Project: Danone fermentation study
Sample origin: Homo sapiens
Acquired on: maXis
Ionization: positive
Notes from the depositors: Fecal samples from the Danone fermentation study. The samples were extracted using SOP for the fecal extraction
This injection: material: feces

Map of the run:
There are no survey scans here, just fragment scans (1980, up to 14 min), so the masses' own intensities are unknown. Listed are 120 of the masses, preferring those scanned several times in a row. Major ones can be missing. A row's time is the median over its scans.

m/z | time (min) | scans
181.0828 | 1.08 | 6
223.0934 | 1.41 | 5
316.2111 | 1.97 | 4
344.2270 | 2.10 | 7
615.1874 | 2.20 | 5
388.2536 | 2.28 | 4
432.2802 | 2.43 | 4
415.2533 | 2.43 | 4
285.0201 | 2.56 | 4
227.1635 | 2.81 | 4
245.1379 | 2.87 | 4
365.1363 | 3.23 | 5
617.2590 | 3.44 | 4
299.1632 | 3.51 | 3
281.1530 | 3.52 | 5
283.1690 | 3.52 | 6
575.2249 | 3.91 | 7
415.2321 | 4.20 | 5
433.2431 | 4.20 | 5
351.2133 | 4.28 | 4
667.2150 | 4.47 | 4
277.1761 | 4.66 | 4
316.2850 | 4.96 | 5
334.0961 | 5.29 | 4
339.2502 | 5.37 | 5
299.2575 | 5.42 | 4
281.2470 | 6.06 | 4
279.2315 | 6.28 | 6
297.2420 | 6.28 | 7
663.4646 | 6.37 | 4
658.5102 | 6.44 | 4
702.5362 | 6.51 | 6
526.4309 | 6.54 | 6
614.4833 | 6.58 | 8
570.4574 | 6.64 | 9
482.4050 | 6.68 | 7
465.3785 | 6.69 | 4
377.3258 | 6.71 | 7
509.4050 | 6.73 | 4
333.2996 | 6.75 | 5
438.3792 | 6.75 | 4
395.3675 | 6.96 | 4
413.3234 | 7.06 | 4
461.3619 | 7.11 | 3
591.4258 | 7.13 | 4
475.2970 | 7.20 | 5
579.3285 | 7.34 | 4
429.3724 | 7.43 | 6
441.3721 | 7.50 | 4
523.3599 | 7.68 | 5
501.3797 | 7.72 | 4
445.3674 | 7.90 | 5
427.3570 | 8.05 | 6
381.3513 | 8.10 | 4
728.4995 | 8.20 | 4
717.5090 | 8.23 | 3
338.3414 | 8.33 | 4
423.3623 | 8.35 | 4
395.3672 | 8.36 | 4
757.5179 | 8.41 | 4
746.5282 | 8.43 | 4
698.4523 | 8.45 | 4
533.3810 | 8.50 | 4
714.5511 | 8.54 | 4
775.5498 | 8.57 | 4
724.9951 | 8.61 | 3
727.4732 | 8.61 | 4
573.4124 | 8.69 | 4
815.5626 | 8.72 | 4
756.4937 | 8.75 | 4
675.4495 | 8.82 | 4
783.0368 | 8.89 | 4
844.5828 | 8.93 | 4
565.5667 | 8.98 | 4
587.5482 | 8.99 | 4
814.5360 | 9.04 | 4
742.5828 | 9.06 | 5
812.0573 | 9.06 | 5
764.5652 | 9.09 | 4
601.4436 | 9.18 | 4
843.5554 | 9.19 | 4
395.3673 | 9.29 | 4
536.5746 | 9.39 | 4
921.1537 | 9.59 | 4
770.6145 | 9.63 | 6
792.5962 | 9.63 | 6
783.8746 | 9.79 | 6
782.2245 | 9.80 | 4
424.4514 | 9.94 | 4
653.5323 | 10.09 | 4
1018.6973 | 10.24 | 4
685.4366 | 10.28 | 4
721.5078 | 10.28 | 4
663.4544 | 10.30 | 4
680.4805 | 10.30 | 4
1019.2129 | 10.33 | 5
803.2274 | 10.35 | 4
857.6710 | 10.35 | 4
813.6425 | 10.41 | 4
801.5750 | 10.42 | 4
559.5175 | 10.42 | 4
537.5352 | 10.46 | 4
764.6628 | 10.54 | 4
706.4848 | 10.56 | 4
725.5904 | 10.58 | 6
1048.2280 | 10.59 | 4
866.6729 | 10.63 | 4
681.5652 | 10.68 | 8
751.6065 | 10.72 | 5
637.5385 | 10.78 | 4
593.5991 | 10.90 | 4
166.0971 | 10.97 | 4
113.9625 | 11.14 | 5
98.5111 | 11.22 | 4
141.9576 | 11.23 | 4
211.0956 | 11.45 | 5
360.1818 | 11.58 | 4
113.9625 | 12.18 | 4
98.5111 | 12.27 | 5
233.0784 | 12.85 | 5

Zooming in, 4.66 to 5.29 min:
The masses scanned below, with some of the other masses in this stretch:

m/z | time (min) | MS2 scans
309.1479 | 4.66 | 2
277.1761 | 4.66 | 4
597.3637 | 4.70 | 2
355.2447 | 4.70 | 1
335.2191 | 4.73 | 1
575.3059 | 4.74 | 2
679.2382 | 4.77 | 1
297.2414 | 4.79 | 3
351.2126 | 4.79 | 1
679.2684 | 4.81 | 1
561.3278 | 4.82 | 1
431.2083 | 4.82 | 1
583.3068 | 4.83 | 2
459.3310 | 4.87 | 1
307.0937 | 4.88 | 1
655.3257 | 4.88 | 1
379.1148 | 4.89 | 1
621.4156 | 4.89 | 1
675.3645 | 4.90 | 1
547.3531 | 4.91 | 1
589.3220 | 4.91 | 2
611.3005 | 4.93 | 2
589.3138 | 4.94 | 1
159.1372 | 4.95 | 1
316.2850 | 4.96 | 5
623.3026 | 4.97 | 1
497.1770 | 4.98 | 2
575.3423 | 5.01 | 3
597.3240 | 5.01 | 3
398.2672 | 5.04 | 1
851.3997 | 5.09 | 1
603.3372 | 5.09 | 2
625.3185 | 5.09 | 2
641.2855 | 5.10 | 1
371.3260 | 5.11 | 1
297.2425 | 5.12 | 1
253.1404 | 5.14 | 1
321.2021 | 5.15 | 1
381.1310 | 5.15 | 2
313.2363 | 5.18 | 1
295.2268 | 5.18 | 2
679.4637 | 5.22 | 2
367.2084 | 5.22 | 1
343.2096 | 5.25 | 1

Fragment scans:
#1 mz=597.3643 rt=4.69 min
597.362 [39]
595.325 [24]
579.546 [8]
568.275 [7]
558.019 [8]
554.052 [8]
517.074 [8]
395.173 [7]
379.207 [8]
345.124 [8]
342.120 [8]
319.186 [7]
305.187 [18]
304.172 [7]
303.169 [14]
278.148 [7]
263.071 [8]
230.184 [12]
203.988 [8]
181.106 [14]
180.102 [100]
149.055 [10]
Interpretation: [M+H]+ of C33H48N4O6, probably Stercobilinogen, CCC1C(=O)NC(Cc2[nH]c(Cc3[nH]c(CC4NC(=O)C(C)C4CC)c(C)c3CCC(=O)O)c(CCC(=O)O)c2C)C1C.
Peak assignments:
149.055 C4H9N2O4+
180.102 C10H14NO2+
263.071 C17H11O3+
278.148 C14H20N3O3+
303.169 C17H23N2O3+
305.187 C17H25N2O3+
319.186 C14H27N2O6+
597.362 C33H49N4O6+ precursor
Ranked candidates for C33H48N4O6 [M+H]+:
Stercobilinogen, CCC1C(=O)NC(Cc2[nH]c(Cc3[nH]c(CC4NC(=O)C(C)C4CC)c(C)c3CCC(=O)O)c(CCC(=O)O)c2C)C1C, p=72%
other, p=28%

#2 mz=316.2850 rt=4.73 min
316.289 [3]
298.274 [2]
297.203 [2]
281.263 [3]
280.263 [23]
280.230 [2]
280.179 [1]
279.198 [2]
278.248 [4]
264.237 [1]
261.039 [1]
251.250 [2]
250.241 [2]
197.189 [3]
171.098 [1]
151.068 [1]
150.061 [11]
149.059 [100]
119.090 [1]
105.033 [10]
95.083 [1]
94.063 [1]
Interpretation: Likely formula C18H37NO3 ([M+H]+, ion C18H38NO3+).

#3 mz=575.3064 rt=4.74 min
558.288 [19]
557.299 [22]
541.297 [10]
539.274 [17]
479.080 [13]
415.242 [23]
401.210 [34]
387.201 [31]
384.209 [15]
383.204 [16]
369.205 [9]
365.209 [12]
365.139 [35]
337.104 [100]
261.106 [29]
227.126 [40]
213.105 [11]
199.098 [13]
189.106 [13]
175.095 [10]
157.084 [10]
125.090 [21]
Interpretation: Ion formula probably C28H47O12+. A better scan would help confirm this. Much of the strong signal is not assigned to this ion.

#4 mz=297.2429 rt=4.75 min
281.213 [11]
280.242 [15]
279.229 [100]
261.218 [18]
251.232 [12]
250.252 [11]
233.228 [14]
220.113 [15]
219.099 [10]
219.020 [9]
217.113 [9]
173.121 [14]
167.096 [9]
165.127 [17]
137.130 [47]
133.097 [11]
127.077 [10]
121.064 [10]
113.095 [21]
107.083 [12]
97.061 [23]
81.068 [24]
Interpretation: The ion is C18H33O3+.

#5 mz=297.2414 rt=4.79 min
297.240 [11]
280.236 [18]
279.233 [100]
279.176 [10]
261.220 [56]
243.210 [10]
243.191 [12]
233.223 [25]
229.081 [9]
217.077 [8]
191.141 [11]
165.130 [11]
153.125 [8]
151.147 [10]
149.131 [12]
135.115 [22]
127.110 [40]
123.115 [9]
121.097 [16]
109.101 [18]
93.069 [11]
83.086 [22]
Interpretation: The ion is C18H33O3+. A better scan would help confirm this.

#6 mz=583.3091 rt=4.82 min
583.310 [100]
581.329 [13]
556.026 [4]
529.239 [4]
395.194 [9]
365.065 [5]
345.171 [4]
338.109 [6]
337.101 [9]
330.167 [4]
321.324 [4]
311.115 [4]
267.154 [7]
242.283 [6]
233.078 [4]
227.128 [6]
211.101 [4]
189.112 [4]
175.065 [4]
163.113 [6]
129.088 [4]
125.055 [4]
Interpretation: Ion formula probably C28H48NaO11+. Another ion of the same compound would help confirm this.

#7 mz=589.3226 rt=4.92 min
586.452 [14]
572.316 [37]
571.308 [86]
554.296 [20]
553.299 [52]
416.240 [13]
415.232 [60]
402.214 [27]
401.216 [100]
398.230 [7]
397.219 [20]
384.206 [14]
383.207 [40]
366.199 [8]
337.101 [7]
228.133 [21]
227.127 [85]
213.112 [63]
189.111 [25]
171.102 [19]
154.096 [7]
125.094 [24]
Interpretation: Ion formula probably C29H49O12+.
Peak assignments:
171.102 C9H15O3+
189.111 C9H17O4+
213.112 C11H17O4+
227.127 C12H19O4+
383.207 C20H31O7+
401.216 C20H33O8+
415.232 C21H35O8+
416.240 C21H36O8+•
553.299 C29H45O10+ (2 H2O lost)
571.308 C29H47O11+ (H2O lost)
572.316 C29H48O11+•

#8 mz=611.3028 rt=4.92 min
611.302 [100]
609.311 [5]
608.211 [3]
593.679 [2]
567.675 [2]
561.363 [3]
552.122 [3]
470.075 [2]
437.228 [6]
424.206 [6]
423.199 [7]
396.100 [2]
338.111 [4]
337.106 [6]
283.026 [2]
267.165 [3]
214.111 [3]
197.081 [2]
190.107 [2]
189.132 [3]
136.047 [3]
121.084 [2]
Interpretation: The ion is C29H48NaO12+. A better scan would help confirm this.

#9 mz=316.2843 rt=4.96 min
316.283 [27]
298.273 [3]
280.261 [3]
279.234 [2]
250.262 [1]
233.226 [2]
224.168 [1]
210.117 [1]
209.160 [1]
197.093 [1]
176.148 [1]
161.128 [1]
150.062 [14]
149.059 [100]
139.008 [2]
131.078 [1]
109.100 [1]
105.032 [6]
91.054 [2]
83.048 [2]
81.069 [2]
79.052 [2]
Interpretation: Ion formula probably C18H38NO3+.

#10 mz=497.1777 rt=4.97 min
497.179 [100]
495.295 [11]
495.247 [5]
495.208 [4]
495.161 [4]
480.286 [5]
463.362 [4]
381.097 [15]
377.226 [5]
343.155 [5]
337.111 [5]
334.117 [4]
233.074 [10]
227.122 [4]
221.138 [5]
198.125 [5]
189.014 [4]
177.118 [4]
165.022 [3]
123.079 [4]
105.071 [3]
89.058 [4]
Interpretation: Ion formula probably C25H30NaO9+. A better scan would help confirm this.

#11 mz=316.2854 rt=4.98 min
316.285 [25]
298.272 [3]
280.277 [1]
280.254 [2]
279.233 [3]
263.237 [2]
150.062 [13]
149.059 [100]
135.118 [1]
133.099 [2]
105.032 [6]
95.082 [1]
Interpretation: Ion formula probably C18H38NO3+. A better scan would help confirm this.

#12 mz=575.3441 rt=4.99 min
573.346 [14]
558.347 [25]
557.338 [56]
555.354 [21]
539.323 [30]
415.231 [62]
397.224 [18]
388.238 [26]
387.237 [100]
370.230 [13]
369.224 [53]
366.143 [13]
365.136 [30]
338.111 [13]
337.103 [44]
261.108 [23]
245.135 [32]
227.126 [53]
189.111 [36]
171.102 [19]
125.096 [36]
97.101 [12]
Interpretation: Ion formula probably C29H51O11+. A better scan would help confirm this.

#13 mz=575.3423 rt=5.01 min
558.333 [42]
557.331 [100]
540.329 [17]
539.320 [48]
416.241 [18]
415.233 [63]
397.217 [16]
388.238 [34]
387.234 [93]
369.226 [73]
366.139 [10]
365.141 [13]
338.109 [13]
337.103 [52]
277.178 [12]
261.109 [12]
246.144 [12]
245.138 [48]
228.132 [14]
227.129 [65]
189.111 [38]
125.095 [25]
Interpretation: Ion formula probably C29H51O11+. A better scan would help confirm this.

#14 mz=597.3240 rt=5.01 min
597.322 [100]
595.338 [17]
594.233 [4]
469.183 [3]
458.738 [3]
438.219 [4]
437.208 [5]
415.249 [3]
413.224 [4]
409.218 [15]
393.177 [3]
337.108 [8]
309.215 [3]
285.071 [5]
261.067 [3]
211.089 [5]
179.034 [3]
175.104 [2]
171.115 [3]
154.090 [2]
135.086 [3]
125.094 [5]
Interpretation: The ion is C29H50NaO11+. A better scan would help confirm this.

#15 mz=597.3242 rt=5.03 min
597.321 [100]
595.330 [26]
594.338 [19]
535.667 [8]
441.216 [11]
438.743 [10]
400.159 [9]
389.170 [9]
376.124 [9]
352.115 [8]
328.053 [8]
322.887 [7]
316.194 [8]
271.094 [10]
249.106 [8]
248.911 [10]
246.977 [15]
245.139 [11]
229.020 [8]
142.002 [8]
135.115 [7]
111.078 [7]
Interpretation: The ion is C29H50NaO11+. A better scan would help confirm this.

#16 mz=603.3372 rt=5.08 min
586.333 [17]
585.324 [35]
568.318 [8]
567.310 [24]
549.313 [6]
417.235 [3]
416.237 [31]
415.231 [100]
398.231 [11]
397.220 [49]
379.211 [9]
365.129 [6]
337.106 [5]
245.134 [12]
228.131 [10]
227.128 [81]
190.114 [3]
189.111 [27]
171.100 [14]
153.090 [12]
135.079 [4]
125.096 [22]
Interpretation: Ion formula probably C30H51O12+.
Peak assignments:
125.096 C8H13O+
153.090 C9H13O2+
189.111 C9H17O4+
227.128 C12H19O4+
379.211 C21H31O6+
397.220 C21H33O7+
398.231 C21H34O7+•
415.231 C21H35O8+
585.324 C30H49O11+ (H2O lost)
586.333 C30H50O11+•

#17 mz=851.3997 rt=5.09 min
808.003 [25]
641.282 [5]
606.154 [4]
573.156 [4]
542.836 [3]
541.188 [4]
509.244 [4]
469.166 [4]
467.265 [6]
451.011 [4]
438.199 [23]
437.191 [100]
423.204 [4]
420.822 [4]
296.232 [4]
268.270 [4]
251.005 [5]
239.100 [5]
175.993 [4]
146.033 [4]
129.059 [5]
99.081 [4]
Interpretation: Ion formula probably C48H60NaO12+. A better scan would help confirm this.
Peak assignments:
99.081 C6H11O+
467.265 C25H39O8+
541.188 C32H29O8+

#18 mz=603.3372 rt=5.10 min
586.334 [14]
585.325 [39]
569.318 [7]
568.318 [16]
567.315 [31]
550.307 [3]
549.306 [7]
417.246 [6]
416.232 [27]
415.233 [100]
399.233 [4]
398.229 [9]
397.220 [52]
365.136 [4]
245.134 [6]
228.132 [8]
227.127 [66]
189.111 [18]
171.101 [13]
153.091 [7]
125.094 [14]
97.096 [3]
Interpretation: Ion formula probably C30H51O12+.
Peak assignments:
153.091 C9H13O2+
171.101 C9H15O3+
189.111 C9H17O4+
227.127 C12H19O4+
397.220 C21H33O7+
415.233 C21H35O8+
417.246 C21H37O8+
549.306 C30H45O9+ (3 H2O lost)
567.315 C30H47O10+ (2 H2O lost)
585.325 C30H49O11+ (H2O lost)
586.334 C30H50O11+•

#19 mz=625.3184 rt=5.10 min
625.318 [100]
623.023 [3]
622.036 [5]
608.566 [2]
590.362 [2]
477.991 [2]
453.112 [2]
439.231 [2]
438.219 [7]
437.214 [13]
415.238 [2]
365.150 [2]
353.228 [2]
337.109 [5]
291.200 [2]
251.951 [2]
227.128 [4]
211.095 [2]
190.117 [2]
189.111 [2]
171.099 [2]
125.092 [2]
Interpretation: Ion formula probably C30H50NaO12+. A better scan would help confirm this.

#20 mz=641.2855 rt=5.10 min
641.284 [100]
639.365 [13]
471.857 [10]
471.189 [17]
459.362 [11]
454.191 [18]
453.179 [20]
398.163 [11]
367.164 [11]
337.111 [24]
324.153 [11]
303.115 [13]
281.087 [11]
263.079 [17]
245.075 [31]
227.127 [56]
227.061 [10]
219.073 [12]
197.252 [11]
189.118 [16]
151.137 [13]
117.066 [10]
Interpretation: Fragments with one fitting formula: 117.066 C4H9N2O2+.

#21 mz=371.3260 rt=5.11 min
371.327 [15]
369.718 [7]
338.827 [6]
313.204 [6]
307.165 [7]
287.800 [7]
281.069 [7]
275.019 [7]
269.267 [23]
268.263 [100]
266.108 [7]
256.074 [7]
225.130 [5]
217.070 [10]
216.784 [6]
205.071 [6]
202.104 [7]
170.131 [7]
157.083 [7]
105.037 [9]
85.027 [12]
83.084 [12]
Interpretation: Ion formula probably C21H43N2O3+.
Peak assignments:
83.084 C6H11+
268.263 C17H34NO+
371.327 C21H43N2O3+ precursor

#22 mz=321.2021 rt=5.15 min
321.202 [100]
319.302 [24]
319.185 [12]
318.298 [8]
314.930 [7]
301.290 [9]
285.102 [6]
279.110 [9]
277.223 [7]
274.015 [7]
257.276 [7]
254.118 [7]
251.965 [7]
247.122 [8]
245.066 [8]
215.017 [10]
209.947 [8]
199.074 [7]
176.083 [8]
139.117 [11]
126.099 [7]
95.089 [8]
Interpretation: Ion formula probably C17H30NaO4+. Another ion of the same compound would help confirm this.

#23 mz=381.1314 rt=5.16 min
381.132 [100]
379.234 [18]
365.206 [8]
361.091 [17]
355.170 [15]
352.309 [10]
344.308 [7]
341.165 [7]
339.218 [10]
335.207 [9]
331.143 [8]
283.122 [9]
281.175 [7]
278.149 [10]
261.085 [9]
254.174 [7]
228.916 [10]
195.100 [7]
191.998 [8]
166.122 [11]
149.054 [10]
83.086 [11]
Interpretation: Ion formula probably C20H22NaO6+. A better scan would help confirm this.

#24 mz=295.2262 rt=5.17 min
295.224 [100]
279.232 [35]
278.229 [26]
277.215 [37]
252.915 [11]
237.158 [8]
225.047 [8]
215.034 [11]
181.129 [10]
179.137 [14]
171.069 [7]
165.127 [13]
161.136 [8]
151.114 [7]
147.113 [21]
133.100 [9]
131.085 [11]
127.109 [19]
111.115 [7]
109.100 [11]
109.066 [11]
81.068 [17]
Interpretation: Mass differences fit H2O to 277.215. Fragments with one fitting formula: 109.100 C8H13+.

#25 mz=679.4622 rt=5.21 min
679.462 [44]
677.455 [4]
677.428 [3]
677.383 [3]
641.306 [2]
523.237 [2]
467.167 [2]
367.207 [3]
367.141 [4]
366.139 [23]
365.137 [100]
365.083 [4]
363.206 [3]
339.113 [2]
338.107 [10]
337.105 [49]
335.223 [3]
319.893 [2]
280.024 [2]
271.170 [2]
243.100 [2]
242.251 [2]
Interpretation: Ion formula probably C33H68NaO12+. Another ion of the same compound would help confirm this.

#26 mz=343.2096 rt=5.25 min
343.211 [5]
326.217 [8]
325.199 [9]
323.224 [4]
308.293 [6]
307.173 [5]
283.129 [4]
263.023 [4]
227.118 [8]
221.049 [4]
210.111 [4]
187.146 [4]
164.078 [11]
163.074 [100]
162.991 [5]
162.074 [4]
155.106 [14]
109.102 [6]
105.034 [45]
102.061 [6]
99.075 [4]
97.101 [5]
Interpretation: Likely formula C18H30O6 ([M+H]+, ion C18H31O6+). A better scan would help confirm this.
Peak assignments:
97.101 C7H13+
105.034 C7H5O+
155.106 C9H15O2+
163.074 C10H11O2+
325.199 C18H29O5+ (H2O lost)
343.211 C18H31O6+ precursor
Ranked candidates for C18H30O6 [M+H]+:
COC1COC(=O)CCCC(C)C(OC)COC(=O)CC=CC1C, p=31%
other, p=69%

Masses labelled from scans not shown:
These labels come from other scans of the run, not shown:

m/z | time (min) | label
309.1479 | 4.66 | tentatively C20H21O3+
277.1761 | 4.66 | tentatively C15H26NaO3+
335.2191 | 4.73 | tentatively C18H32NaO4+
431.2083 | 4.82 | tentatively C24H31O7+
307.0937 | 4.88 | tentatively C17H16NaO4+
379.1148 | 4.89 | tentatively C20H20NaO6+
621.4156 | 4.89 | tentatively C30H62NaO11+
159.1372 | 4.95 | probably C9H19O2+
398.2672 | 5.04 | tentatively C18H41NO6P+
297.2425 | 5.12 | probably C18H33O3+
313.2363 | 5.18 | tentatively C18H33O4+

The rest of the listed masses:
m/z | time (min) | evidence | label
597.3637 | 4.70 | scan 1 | likely Stercobilinogen, C33H48N4O6 [M+H]+
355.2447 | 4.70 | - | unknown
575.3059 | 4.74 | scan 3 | tentatively C28H47O12+ (the spectrum may be mixed)
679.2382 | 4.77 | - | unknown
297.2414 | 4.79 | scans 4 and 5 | probably C18H33O3+
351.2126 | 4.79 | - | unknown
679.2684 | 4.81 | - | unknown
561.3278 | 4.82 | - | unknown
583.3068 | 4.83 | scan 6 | tentatively C28H48NaO11+
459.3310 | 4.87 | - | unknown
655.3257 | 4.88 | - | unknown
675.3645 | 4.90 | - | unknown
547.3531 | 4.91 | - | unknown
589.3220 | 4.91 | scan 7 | tentatively C29H49O12+
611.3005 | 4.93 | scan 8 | probably C29H48NaO12+
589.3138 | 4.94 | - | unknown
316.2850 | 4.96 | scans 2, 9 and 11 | probably C18H37NO3 [M+H]+
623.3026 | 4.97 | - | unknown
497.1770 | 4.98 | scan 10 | tentatively C25H30NaO9+
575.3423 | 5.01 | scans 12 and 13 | tentatively C29H51O11+
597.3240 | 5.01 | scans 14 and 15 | probably C29H50NaO11+
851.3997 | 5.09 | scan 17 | tentatively C48H60NaO12+
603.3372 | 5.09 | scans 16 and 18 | tentatively C30H51O12+
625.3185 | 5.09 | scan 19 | tentatively C30H50NaO12+
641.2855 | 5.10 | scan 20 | unknown
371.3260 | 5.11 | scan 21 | tentatively C21H43N2O3+
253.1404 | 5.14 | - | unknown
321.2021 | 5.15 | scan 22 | tentatively C17H30NaO4+
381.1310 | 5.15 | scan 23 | tentatively C20H22NaO6+
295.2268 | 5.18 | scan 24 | unknown
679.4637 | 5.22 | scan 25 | tentatively C33H68NaO12+
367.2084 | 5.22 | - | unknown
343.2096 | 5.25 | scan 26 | probably C18H30O6 [M+H]+